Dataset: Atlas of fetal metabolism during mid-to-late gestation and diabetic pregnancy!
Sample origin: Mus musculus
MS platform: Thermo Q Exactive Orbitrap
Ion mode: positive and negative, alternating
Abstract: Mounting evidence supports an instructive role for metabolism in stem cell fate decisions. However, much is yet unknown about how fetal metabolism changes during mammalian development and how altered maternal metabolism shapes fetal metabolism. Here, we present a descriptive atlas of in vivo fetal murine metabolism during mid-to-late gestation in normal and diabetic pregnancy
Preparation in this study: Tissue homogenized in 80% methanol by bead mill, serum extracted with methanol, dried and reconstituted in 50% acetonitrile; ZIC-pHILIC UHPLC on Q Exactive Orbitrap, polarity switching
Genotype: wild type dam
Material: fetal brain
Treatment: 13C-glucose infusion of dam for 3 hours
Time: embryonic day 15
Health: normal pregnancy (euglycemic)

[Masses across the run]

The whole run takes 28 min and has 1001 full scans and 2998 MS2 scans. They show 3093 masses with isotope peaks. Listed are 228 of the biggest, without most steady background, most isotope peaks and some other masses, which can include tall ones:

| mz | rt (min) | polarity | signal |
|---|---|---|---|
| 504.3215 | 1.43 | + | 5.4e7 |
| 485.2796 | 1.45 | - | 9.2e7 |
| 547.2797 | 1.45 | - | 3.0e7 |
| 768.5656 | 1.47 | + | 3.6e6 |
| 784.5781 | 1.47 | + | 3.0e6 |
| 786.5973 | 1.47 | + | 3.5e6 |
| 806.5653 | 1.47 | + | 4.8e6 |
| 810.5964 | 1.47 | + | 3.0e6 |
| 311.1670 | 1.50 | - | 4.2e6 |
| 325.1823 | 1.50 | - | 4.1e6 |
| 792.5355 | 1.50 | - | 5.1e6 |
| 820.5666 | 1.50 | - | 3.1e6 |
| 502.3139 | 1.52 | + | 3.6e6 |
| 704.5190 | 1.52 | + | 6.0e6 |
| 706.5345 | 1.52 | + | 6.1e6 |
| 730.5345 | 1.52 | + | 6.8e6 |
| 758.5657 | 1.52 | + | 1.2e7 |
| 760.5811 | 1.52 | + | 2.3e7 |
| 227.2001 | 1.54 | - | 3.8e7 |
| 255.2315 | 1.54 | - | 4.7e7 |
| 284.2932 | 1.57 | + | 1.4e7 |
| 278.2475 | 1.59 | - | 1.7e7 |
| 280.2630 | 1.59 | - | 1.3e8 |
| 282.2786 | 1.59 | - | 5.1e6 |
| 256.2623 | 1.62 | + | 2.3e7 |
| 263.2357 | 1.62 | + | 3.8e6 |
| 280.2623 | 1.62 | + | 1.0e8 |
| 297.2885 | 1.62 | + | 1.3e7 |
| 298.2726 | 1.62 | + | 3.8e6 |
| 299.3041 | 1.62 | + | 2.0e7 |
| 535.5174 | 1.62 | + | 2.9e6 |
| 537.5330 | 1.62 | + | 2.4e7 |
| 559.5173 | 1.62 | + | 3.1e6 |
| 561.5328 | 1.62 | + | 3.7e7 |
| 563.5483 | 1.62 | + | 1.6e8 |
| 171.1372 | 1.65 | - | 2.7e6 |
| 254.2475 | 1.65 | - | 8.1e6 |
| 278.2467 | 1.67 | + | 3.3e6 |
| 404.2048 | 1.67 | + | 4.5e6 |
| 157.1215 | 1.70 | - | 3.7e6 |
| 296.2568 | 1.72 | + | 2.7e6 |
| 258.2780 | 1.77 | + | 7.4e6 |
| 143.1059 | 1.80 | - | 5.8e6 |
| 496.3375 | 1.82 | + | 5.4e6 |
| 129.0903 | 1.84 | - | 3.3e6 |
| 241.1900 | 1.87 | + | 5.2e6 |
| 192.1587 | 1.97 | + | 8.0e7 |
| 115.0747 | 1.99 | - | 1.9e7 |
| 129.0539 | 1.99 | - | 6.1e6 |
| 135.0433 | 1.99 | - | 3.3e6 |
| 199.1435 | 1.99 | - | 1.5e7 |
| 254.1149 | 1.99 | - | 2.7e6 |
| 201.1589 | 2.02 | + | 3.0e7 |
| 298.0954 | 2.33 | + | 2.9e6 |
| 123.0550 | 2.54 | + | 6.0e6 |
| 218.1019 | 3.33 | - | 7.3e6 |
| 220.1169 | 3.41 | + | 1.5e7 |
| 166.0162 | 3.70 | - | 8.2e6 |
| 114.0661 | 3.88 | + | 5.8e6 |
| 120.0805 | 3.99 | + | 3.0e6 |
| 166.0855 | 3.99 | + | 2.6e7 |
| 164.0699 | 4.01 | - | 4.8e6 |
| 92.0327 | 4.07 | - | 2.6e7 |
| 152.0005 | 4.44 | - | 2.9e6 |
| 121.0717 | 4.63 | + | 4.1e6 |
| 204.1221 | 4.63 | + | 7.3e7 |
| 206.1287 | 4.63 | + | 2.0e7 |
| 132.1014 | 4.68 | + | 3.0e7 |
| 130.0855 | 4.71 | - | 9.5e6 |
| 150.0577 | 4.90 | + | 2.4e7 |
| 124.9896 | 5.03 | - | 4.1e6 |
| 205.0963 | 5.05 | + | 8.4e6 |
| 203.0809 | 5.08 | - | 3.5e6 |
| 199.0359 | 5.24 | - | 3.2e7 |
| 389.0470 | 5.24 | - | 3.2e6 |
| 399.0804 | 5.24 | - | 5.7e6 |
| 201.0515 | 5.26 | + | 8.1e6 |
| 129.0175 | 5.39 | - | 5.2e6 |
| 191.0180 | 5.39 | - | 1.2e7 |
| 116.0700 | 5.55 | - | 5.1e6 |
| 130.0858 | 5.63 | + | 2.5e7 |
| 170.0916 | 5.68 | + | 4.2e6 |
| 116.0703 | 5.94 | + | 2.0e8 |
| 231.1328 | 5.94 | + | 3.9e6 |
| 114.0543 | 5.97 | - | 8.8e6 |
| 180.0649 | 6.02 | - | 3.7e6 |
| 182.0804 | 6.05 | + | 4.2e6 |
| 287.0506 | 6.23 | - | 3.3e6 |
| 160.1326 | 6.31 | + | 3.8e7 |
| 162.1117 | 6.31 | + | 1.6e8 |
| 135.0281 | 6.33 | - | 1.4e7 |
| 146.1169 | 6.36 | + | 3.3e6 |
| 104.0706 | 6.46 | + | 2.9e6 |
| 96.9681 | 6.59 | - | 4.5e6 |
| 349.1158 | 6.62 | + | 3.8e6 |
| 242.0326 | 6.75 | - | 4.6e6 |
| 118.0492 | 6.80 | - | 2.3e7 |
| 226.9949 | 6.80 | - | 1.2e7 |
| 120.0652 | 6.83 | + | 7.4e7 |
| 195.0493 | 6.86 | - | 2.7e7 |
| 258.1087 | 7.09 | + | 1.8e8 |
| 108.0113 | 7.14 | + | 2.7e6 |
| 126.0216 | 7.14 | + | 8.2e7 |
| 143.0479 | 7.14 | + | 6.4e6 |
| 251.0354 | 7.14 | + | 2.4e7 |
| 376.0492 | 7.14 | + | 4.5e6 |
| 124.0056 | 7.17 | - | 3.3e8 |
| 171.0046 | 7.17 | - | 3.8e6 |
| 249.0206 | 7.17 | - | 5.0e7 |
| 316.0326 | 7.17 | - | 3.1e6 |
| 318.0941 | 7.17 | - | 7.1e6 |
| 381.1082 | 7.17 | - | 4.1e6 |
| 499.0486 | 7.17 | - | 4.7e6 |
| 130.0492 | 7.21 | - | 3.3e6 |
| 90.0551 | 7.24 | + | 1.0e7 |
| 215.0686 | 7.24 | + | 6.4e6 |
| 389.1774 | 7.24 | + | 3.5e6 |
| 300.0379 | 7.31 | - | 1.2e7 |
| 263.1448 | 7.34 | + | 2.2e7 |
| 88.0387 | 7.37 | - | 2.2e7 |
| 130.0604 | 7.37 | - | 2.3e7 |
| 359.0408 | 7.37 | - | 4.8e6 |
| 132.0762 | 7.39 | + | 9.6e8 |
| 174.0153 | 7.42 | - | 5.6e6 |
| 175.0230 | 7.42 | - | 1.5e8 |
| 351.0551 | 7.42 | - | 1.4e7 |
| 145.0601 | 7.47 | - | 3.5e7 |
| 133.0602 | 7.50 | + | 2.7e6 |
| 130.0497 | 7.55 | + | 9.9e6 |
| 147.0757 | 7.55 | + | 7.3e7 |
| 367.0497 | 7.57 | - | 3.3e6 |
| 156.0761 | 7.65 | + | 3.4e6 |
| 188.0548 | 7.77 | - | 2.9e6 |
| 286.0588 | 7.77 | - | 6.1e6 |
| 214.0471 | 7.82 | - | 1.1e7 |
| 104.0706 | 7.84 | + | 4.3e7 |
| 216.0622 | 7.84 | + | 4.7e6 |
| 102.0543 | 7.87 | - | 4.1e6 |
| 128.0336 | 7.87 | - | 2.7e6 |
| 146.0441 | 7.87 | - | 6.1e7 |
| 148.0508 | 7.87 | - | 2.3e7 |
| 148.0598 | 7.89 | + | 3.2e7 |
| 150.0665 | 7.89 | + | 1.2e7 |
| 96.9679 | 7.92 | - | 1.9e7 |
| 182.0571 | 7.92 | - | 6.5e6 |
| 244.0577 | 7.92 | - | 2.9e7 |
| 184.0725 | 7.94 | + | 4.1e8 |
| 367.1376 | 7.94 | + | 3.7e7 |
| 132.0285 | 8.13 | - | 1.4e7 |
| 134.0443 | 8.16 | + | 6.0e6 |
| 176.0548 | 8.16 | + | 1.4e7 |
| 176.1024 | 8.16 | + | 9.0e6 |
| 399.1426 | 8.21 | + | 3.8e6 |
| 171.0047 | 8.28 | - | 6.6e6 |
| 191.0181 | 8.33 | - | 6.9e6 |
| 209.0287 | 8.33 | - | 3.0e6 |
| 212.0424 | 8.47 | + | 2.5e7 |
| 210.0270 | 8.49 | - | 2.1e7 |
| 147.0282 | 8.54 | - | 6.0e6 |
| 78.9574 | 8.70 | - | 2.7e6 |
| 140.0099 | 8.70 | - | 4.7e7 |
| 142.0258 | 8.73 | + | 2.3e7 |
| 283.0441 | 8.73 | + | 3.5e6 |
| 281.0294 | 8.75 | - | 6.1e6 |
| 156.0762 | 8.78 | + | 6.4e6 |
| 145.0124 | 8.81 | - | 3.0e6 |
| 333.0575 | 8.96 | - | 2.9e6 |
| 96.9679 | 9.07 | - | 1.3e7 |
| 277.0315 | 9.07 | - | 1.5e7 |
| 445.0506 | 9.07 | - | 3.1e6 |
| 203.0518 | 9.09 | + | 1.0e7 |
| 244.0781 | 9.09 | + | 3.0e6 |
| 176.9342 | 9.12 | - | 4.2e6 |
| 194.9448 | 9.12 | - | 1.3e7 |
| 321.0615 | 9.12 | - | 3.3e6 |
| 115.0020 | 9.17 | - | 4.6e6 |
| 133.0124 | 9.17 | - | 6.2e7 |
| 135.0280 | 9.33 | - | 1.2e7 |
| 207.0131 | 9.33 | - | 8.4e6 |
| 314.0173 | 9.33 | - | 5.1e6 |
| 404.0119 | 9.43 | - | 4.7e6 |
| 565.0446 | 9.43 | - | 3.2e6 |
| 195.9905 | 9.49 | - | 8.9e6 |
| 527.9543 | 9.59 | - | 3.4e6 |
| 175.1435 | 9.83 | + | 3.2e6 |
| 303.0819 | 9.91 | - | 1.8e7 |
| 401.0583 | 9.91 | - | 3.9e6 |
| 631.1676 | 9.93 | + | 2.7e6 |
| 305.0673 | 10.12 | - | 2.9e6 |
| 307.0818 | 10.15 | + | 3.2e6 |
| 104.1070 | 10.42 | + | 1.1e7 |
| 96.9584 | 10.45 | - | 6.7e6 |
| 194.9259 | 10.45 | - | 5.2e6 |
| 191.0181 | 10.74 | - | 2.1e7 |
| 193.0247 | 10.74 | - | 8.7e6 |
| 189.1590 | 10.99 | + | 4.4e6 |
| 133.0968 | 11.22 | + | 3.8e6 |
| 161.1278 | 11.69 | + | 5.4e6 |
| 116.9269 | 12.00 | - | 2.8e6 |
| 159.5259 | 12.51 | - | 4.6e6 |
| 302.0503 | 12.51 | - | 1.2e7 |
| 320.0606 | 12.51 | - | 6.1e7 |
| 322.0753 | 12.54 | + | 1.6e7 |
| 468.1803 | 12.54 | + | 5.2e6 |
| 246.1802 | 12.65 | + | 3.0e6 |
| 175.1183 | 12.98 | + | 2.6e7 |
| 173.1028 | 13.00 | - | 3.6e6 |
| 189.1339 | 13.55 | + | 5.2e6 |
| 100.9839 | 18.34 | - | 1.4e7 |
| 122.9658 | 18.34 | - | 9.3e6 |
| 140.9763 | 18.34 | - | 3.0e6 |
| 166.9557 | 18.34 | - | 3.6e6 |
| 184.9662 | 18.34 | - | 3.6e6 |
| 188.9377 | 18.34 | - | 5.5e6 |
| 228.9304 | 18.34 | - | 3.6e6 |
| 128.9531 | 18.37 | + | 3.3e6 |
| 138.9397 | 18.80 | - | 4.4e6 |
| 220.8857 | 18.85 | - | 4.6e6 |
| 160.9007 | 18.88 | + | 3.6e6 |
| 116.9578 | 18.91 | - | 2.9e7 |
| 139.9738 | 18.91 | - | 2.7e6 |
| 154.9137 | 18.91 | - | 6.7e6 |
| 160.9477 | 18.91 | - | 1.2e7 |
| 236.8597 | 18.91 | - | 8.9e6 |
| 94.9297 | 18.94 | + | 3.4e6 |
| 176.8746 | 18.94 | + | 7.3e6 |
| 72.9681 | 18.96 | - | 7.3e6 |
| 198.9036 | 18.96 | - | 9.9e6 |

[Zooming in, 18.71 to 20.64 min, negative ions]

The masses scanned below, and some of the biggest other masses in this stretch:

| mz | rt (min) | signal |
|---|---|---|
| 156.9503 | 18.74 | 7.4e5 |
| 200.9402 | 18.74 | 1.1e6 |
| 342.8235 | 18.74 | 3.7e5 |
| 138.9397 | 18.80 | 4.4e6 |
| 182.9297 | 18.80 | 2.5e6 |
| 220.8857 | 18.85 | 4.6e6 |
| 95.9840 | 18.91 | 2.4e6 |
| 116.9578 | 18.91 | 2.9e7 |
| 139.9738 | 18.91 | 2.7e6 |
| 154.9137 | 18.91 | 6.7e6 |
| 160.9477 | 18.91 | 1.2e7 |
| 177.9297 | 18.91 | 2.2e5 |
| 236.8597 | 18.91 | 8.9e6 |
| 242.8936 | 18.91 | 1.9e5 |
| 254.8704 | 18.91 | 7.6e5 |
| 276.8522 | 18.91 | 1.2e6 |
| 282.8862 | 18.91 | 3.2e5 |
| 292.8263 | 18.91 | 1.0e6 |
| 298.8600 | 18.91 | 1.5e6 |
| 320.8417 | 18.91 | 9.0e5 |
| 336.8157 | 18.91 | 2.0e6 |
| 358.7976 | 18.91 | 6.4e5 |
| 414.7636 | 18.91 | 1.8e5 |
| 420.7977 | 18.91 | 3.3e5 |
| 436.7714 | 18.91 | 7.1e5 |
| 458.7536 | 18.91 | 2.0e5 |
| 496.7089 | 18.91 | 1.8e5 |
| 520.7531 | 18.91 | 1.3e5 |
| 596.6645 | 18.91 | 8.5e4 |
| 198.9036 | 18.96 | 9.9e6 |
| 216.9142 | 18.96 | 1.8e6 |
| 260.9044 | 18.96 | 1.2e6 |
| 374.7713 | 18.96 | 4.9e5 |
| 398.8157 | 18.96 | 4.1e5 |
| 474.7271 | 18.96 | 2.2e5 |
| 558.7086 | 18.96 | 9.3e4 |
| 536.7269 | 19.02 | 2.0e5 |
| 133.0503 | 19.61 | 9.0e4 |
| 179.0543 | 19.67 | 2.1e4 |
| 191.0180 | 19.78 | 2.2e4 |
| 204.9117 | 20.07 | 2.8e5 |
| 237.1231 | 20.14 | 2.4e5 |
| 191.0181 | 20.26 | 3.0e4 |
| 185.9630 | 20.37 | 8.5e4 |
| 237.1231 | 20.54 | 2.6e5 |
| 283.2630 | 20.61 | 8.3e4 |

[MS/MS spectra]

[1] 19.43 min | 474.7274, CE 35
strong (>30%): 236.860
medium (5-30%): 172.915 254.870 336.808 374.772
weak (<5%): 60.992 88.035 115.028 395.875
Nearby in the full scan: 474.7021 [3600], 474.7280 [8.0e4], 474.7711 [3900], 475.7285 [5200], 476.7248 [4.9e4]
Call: Reads as inorganic or metal-containing ion. This scan alone may not settle the call. Confidence 0.78.

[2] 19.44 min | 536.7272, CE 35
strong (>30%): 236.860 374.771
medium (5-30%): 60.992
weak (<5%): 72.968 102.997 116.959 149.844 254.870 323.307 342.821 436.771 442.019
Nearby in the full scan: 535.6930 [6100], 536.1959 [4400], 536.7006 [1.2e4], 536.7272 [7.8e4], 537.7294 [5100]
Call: Reads as inorganic or metal-containing ion. Confidence 0.80.

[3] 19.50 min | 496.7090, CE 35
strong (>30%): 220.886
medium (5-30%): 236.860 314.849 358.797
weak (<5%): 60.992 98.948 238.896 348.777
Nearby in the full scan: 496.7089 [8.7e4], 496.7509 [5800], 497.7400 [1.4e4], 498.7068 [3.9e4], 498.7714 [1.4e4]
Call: Reads as inorganic or metal-containing ion. Confidence 0.80.

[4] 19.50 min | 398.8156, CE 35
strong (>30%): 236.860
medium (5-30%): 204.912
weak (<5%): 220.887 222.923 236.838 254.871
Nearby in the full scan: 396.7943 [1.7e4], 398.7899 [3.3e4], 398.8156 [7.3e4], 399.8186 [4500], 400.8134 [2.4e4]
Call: Reads as inorganic or metal-containing ion. Confidence 0.80.

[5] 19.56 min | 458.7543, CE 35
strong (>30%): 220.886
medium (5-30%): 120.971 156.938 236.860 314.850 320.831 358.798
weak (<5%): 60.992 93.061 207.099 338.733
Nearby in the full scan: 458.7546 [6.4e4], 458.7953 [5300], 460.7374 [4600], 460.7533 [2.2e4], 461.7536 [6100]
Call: Reads as inorganic or metal-containing ion. Confidence 0.80.

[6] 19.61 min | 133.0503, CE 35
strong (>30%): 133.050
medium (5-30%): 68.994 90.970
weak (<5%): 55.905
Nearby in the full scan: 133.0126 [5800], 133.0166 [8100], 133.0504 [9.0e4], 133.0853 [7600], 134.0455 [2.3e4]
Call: Best ion formula, uncertain: C5H9O4-.

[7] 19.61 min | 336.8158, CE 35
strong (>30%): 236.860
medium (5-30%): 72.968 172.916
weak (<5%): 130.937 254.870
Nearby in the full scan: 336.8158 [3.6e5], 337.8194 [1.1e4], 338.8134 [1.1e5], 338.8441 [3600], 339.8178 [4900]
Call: Reads as inorganic or metal-containing ion. Confidence 0.80.

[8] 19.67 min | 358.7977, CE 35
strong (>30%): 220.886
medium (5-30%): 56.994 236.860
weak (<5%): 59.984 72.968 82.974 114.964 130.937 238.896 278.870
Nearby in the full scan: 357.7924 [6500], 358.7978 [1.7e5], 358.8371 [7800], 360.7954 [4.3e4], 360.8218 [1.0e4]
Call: Reads as inorganic or metal-containing ion. Confidence 0.80.

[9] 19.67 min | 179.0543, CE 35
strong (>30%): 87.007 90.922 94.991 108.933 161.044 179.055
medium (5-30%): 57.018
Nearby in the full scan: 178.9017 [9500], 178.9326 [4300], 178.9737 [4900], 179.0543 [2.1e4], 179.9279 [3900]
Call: Neutral losses: H2O to 161.044. Best ion formula, uncertain: C6H11O6-. Another ion of the same compound would help confirm this. Some main peaks are unassigned, so the spectrum may be mixed.

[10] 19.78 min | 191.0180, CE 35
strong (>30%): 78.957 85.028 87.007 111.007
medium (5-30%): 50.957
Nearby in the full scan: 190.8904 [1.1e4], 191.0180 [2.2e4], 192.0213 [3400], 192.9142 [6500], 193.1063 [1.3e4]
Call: Tentatively Citric acid, O=C(O)CC(O)(CC(=O)O)C(=O)O (C6H8O7, [M-H]-). Some main peaks are unassigned, so the spectrum may be mixed.

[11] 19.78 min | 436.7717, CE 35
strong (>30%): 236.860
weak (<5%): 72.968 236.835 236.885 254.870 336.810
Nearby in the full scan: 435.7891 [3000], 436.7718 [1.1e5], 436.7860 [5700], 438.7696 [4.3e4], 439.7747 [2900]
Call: Reads as inorganic or metal-containing ion. This scan alone may not settle the call. Confidence 0.78.

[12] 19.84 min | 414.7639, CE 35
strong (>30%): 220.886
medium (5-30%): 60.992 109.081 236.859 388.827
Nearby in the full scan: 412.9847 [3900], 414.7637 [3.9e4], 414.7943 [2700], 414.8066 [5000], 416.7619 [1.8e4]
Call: Reads as inorganic or metal-containing ion. This scan alone may not settle the call. Confidence 0.78.

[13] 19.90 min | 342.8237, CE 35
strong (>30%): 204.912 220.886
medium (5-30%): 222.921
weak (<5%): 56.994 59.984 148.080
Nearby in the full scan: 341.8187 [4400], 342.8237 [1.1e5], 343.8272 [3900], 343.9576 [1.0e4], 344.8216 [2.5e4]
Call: Reads as inorganic or metal-containing ion. Confidence 0.80.

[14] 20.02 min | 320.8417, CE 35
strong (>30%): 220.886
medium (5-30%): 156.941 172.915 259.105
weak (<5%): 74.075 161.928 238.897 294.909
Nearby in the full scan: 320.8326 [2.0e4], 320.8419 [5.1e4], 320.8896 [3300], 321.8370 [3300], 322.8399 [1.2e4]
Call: Reads as inorganic or metal-containing ion. Confidence 0.80.

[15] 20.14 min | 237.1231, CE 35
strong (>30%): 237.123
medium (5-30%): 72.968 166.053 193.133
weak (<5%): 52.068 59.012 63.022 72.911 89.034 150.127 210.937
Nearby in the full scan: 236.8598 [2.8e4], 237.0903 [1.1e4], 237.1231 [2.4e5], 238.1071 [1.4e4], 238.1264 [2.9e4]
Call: Neutral losses: CO2 to 193.133. Best ion formula, uncertain: C12H17N2O3-. This scan alone may not settle the call.

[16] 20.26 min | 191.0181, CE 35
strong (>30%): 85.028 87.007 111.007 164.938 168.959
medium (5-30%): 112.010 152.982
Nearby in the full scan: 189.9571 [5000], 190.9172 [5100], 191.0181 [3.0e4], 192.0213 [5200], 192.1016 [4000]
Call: The ion is C6H7O7-. This scan alone may not settle the call. Some main peaks are unassigned, so the spectrum may be mixed.

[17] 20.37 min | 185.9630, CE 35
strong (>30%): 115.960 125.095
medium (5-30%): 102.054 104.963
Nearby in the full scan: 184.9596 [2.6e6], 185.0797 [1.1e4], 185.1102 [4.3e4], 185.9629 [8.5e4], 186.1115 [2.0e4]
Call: Reads as inorganic or metal-containing ion. This scan alone may not settle the call. Confidence 0.78.

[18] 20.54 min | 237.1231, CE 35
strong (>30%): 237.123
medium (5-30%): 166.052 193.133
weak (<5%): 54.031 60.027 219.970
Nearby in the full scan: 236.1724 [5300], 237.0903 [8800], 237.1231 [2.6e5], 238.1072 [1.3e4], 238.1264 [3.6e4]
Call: Neutral losses: CO2 to 193.133. Best ion formula, uncertain: C12H17N2O3-.

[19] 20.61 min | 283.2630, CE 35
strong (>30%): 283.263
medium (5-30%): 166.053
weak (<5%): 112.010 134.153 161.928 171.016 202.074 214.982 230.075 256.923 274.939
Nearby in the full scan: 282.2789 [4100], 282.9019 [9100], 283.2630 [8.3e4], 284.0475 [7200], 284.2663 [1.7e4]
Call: Best ion formula, uncertain: C18H35O2-.

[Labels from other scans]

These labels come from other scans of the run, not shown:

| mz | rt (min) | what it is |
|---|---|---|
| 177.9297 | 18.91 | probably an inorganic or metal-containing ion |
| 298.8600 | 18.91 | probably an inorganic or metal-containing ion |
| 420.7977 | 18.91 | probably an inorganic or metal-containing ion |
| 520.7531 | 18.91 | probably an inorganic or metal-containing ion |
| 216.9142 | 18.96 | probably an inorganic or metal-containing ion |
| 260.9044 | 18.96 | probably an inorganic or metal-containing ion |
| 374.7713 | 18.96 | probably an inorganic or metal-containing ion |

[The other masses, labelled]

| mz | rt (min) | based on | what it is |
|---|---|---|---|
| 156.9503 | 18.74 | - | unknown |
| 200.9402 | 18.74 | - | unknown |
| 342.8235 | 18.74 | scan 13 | probably an inorganic or metal-containing ion |
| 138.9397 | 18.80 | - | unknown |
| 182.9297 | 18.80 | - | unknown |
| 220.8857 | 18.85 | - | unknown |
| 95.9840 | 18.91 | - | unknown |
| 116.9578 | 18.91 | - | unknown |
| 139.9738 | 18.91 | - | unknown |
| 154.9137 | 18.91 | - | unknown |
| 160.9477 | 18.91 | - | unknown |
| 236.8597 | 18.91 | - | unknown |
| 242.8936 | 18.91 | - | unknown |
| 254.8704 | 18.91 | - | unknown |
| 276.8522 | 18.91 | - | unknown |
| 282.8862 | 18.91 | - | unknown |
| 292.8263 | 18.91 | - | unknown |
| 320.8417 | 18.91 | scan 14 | probably an inorganic or metal-containing ion |
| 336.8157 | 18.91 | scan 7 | probably an inorganic or metal-containing ion |
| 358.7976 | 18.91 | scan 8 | probably an inorganic or metal-containing ion |
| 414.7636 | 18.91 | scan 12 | probably an inorganic or metal-containing ion |
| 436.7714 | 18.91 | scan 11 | probably an inorganic or metal-containing ion |
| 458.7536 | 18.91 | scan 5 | probably an inorganic or metal-containing ion |
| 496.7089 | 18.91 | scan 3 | probably an inorganic or metal-containing ion |
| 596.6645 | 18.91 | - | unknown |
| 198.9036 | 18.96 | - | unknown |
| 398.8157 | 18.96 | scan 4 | probably an inorganic or metal-containing ion |
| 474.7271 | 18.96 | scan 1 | probably an inorganic or metal-containing ion |
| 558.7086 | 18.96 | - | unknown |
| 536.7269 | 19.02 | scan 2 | probably an inorganic or metal-containing ion |
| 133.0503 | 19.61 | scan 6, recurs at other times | tentatively C5H9O4- (perhaps background, or a peak's tail) |
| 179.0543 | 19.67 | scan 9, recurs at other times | tentatively C6H11O6- (the spectrum may be mixed) (perhaps background, or a peak's tail) |
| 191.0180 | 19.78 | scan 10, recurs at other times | tentatively Citric acid, C6H8O7 [M-H]- (the spectrum may be mixed) (perhaps background, or a peak's tail) |
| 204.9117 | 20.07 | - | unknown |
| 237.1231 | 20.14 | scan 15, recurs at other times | tentatively C12H17N2O3- (perhaps background, or a peak's tail) |
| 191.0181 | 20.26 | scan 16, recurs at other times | probably C6H7O7- (the spectrum may be mixed) (perhaps background, or a peak's tail) |
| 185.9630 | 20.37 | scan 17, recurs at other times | probably an inorganic or metal-containing ion (perhaps background, or a peak's tail) |
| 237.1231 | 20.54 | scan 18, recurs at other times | tentatively C12H17N2O3- (perhaps background, or a peak's tail) |
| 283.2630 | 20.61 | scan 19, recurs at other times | tentatively C18H35O2- (perhaps background, or a peak's tail) |